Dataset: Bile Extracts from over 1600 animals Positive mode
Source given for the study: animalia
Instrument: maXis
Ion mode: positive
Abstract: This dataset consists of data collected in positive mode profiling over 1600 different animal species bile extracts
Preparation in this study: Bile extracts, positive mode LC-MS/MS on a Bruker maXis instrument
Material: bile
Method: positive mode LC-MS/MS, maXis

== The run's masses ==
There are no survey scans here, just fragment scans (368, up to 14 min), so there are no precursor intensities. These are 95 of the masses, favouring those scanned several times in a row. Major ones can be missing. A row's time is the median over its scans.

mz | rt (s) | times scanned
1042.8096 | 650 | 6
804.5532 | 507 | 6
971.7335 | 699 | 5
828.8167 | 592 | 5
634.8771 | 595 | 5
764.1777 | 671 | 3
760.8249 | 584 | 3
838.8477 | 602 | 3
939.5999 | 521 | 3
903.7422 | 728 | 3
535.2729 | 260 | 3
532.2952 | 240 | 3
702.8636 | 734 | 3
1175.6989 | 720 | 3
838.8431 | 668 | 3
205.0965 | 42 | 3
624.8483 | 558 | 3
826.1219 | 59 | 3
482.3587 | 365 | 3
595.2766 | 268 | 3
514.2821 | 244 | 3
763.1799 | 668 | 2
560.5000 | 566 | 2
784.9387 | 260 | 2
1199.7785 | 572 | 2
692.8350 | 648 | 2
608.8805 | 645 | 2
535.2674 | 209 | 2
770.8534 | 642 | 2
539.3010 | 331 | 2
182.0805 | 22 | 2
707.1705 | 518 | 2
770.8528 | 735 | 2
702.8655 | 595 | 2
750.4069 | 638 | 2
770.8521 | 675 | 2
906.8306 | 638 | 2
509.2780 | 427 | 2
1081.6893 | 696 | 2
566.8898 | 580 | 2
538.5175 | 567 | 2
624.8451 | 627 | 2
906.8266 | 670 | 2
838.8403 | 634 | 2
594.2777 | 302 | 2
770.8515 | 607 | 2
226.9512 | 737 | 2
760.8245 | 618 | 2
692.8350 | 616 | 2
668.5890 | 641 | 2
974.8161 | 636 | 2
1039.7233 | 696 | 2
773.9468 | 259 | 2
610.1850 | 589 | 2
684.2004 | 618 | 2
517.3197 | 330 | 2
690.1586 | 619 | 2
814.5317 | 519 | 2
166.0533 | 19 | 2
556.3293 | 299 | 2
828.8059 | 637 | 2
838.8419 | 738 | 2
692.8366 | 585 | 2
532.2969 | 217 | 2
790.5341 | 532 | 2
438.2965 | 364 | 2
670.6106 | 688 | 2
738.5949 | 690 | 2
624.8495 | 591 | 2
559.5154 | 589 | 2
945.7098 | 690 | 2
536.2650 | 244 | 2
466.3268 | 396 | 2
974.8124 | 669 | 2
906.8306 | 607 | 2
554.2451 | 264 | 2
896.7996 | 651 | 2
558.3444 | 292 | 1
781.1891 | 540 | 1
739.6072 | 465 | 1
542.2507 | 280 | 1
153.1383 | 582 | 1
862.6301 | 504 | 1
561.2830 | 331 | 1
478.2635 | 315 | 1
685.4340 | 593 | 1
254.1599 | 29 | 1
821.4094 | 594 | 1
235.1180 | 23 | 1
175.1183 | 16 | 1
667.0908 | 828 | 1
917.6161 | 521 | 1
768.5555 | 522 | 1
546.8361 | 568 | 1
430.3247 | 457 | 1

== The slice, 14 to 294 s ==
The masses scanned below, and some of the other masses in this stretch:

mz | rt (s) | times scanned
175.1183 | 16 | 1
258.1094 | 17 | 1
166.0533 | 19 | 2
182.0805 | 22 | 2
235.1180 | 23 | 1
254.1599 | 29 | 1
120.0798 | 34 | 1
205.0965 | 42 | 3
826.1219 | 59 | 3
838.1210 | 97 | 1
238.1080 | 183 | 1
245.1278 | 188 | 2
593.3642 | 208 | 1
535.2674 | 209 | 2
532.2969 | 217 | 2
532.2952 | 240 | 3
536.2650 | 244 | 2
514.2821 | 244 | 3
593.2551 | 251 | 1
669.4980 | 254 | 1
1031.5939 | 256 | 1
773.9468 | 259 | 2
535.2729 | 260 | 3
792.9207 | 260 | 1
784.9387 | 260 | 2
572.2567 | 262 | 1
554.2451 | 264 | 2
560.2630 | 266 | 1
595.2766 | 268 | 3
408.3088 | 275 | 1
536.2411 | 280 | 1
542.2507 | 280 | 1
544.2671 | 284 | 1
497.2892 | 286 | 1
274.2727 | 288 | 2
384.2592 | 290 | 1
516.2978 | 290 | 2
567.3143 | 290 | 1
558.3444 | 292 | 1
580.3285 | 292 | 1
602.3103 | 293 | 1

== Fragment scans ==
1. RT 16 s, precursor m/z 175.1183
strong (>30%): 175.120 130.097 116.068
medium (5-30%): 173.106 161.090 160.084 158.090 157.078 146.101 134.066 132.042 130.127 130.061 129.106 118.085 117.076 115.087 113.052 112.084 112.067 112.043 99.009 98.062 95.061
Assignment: Neutral losses: CH3NO to 130.097, C2H7N to 130.061. [M+H]+ of C6H14N4O2; best candidate, uncertain: Arginine, NC(N)=NCCCC(N)C(=O)O. This scan alone may not settle the call. (p = 0.60).
Ranked candidates for C6H14N4O2 [M+H]+:
- Arginine, NC(N)=NCCCC(N)C(=O)O, p=0.60
- 3-amino-5-(diaminomethylideneamino)pentanoic acid, N=C(N)NCCC(N)CC(=O)O, p=0.04
- none of these, p=0.36

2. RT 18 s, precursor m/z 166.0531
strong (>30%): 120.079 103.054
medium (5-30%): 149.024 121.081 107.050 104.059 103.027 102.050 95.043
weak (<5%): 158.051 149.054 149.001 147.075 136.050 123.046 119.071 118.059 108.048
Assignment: Fragments with one fitting formula: 103.054 C8H7+.

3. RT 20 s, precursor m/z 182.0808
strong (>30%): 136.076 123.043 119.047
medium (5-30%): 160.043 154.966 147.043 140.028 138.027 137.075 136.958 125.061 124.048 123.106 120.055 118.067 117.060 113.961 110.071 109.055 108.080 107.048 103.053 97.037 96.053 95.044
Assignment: Neutral losses: CH2O2 to 136.076, C2H5NO2 to 107.048. Ion formula C9H12NO3+; adduct and structure open. This scan alone may not settle the call. Some main peaks are unassigned, so the spectrum may be mixed.

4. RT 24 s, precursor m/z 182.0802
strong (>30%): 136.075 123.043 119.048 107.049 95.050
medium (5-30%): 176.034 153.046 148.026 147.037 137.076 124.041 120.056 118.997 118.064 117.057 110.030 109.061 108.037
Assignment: C9H11NO3, [M+H]+: Tyrosine or an isomer (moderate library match). NC(Cc1ccc(O)cc1)C(=O)O The spectrum does not separate it from o-Tyrosine (NC(Cc1ccccc1O)C(=O)O).

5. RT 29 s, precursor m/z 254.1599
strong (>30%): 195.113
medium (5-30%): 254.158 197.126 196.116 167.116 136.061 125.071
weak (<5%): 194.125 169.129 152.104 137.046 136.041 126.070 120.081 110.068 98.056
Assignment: Tentatively Verpacamide A, NC(N)=NCCCC1NC(=O)C2CCCN2C1=O or a related isomer (C11H19N5O2, [M+H]+). (p = 0.65)

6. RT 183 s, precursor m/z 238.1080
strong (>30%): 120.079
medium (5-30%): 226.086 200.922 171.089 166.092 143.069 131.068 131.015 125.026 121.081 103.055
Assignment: Ion C12H16NO4+, likely [M+H]+ of C12H15NO4; structure open. This scan alone may not settle the call. (p = 0.71).
Ranked candidates for C12H15NO4 [M+H]+:
- N-lactoyl-phenylalanine, CC(O)C(=O)NC(Cc1ccccc1)C(=O)O, p=0.17
- none of these, p=0.83

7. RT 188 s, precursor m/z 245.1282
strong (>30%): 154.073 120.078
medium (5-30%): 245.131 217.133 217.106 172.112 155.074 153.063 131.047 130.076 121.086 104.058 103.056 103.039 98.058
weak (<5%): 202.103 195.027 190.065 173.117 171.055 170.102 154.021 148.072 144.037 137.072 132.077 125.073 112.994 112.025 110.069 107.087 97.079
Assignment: Ion formula C14H17N2O2+; adduct and structure open. This scan alone may not settle the call.

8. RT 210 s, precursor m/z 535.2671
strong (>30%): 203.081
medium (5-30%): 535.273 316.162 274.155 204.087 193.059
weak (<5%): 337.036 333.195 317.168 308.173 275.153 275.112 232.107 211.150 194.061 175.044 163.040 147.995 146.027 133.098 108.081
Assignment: [M+H]+ of C28H34N6O5, probably Otaplimastat, CC(=O)N(CCCCNCCCn1c(=O)[nH]c2ccccc2c1=O)CCCn1c(=O)[nH]c2ccccc2c1=O. (p = 0.75).
Ranked candidates for C28H34N6O5 [M+H]+:
- Otaplimastat, CC(=O)N(CCCCNCCCn1c(=O)[nH]c2ccccc2c1=O)CCCn1c(=O)[nH]c2ccccc2c1=O, p=0.75
- none of these, p=0.25

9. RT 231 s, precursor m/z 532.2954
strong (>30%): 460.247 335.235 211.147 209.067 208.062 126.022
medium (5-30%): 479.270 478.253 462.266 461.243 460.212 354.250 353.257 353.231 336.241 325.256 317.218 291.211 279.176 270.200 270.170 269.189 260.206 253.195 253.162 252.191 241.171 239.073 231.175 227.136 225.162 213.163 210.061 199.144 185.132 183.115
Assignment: Ion C26H46NO8S+, likely [M+H]+ of C26H45NO8S; structure open. (p = 0.93)

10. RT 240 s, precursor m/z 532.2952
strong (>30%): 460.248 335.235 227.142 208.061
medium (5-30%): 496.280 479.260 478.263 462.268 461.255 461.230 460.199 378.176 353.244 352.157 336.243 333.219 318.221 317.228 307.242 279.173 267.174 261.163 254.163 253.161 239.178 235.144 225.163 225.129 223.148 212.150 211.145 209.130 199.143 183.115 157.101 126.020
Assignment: Ion C26H46NO8S+, likely [M+H]+ of C26H45NO8S; structure open. (p = 0.96).
Ranked candidates for C26H45NO8S [M+H]+:
- CC(CCC(=O)NCCS(=O)(=O)O)C1CCC2(O)C3C(O)CC4CC(O)CC(O)C4(C)C3CCC12C, p=0.04
- CC(CCC(=O)NCCS(=O)(=O)O)C1CCC2C3C(O)C(O)C4CC(O)CCC4(C)C3CC(O)C12C (in silico), p=0.03
- CC(CCC(=O)NCCS(=O)(=O)O)C1CCC2C3C(O)CC4CC(O)CC(O)C4(C)C3CC(O)C12C (in silico), p=0.03
- none of these, p=0.90

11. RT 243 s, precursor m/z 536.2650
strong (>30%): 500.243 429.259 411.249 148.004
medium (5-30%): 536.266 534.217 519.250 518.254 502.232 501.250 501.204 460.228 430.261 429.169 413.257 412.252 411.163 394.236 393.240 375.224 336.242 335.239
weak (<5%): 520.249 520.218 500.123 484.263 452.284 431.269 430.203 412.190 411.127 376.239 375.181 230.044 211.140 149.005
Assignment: C26H43NO7S, [M+Na]+: C1CC2C3C(O)CC4CC(=O)CCC4(C)C3CC(O)C2(C)C1C(C)CCC(=O)NCCS(=O)(=O)O or an isomer (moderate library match).

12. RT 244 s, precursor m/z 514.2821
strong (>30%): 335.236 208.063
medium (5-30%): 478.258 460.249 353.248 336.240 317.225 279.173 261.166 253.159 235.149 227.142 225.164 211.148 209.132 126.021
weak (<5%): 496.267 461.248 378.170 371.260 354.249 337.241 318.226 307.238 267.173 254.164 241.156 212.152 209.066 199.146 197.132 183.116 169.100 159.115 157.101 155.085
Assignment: Appears at about the same time as scan 11, and the two masses fit one molecule, C26H43NO7S, as [M+Na]+ there and [M+H]+ here. So this ion is probably C26H44NO7S+.
Ranked candidates for C26H43NO7S [M+H]+:
- 7-oxo-taurodeoxycholate, CC(CCC(=O)NCCS(=O)(=O)O)C1CCC2C3C(=O)CC4CC(O)CCC4(C)C3CC(O)C12C, p=0.49
- CC(CCC(=O)NCCS(=O)(=O)O)C1CCC23C4C(CC(O)C12C)C1(C)CCC(O)CC1CC43O, p=0.03
- none of these, p=0.48

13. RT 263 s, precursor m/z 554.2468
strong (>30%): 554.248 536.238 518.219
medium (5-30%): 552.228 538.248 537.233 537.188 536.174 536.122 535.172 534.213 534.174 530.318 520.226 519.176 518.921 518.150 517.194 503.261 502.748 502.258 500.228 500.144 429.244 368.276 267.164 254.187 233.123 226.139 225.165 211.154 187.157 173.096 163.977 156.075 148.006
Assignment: Neutral losses: H2O to 536.238. Best ion formula, uncertain: C29H36N3O8+. This scan alone may not settle the call.

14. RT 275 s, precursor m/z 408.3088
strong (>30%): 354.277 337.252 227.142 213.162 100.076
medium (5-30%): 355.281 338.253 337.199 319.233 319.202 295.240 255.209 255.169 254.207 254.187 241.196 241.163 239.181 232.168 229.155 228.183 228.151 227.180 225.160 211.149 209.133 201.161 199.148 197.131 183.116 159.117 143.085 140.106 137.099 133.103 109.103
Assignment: Neutral losses: 3 H2O to 354.277. Ion C24H42NO4+, likely [M+H]+ of C24H41NO4; structure open. (p = 0.71). Likely class: Steroids and steroid derivatives. This scan alone may not settle the call.
Ranked candidates for C24H41NO4 [M+H]+:
- CC(CCC(N)=O)C1CCC2C3C(O)CC4CC(O)CCC4(C)C3CC(O)C12C, p=0.33
- CC(CCC(=O)O)C1CCC2C3C(O)CC4CC(N)CCC4(C)C3CC(O)C12C, p=0.07
- none of these, p=0.60

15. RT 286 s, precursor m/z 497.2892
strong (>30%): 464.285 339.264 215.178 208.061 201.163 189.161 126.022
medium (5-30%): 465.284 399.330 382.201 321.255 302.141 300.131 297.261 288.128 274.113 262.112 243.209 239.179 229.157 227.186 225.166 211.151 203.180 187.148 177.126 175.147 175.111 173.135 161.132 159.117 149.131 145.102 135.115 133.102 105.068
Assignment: Ion formula C27H45O6S+; adduct and structure open. This scan alone may not settle the call. Some main peaks are unassigned, so the spectrum may be mixed.

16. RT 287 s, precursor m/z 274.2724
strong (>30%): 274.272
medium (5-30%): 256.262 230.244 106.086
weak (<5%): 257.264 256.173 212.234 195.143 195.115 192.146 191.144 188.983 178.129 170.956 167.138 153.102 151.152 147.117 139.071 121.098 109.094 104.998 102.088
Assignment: Neutral losses: H2O to 256.262. Ion C16H36NO2+, likely [M+H]+ of C16H35NO2; structure open. This scan alone may not settle the call. (p = 0.83).
Ranked candidates:
- Palmitic acid, CCCCCCCCCCCCCCCC(=O)O as [M+NH4]+, p=0.13
- Lauryldiethanolamine, CCCCCCCCCCCCN(CCO)CCO as [M+H]+, p=0.04
- none of these, p=0.83

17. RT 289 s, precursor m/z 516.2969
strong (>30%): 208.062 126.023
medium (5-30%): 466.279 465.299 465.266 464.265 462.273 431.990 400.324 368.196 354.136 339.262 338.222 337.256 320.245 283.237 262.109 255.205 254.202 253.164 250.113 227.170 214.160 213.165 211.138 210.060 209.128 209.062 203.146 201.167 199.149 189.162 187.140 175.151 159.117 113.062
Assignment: Ion C26H46NO7S+, likely [M+H]+ of C26H45NO7S; structure open. (p = 0.99).
Ranked candidates for C26H45NO7S [M+H]+:
- CC(CCC(=O)NCCS(=O)(=O)O)C1CCC2C3(O)CCC4CC(O)CCC4(C)C3CC(O)C12C, p=0.07
- CC(CCC(=O)NCCS(=O)(=O)O)C1C(O)CC2C3C(O)CC4CC(O)CCC4(C)C3CCC21C, p=0.06
- Taurocholic acid, CC(CCC(=O)NCCS(=O)(=O)O)C1CCC2C3C(O)CC4CC(O)CCC4(C)C3CC(O)C12C, p=0.04
- none of these, p=0.83

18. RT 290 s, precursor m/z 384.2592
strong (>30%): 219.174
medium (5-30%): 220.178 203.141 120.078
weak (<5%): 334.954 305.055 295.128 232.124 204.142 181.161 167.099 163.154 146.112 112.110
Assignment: Unknown.

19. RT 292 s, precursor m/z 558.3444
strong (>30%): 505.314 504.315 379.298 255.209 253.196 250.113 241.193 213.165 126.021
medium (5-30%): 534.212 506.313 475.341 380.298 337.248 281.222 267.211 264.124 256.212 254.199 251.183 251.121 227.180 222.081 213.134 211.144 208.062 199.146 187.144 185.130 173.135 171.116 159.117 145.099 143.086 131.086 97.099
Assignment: Neutral losses: 3 H2O to 504.315. Ion formula C29H52NO7S+; adduct and structure open. (p = 1.00)

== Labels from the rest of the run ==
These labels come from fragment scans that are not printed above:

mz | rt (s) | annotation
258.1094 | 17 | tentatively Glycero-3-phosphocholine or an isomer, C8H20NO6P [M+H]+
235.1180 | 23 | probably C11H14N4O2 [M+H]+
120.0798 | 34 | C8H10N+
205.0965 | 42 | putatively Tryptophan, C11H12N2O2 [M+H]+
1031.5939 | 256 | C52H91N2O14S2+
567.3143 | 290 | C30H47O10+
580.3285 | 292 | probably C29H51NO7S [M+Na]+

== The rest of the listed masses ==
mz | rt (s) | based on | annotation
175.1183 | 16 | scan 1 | tentatively Arginine, C6H14N4O2 [M+H]+
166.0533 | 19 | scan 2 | unknown
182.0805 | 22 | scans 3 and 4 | tentatively Tyrosine or an isomer, C9H11NO3 [M+H]+
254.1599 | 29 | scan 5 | tentatively Verpacamide A or an isomer, C11H19N5O2 [M+H]+
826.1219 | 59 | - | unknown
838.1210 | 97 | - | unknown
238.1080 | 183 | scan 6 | probably C12H15NO4 [M+H]+
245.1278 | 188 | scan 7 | probably C14H17N2O2+
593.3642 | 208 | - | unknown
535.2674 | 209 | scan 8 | likely Otaplimastat, C28H34N6O5 [M+H]+
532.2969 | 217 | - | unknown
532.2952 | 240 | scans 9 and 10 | probably C26H45NO8S [M+H]+
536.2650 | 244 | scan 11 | tentatively CC(CCC(=O)NCCS(=O)(=O)O)C1CCC2C3C(O)CC4CC(=O)CCC4(C)C3CC(O)C12C or an isomer, C26H43NO7S [M+Na]+
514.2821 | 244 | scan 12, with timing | probably [M+H]+ of the molecule that gives 536.2650 (C26H43NO7S)
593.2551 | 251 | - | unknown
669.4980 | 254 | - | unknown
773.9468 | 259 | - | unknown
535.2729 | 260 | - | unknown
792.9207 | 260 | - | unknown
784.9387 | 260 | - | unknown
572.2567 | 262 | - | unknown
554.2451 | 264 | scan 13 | tentatively C29H36N3O8+
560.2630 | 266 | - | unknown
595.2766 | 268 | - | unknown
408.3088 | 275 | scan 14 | probably C24H41NO4 [M+H]+
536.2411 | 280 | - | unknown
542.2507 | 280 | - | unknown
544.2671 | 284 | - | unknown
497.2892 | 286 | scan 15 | probably C27H45O6S+ (the spectrum may be mixed)
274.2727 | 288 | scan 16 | probably C16H35NO2 [M+H]+
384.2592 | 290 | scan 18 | unknown
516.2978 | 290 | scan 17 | probably C26H45NO7S [M+H]+
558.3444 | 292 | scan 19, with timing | probably [M+H]+ of the molecule that gives 580.3285 (C29H51NO7S)
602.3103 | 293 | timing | probably [M+2Na-H]+ of the molecule that gives 580.3285 (C29H51NO7S)

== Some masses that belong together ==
- At 244 s, 2 masses probably come from one molecule, tentatively CC(CCC(=O)NCCS(=O)(=O)O)C1CCC2C3C(O)CC4CC(=O)CCC4(C)C3CC(O)C12C or an isomer (C26H43NO7S): 536.2650 [M+Na]+ and 514.2821 [M+H]+.
- At 292 s, 3 masses probably come from one molecule, C29H51NO7S: 580.3285 [M+Na]+, 558.3444 [M+H]+ and 602.3103 [M+2Na-H]+.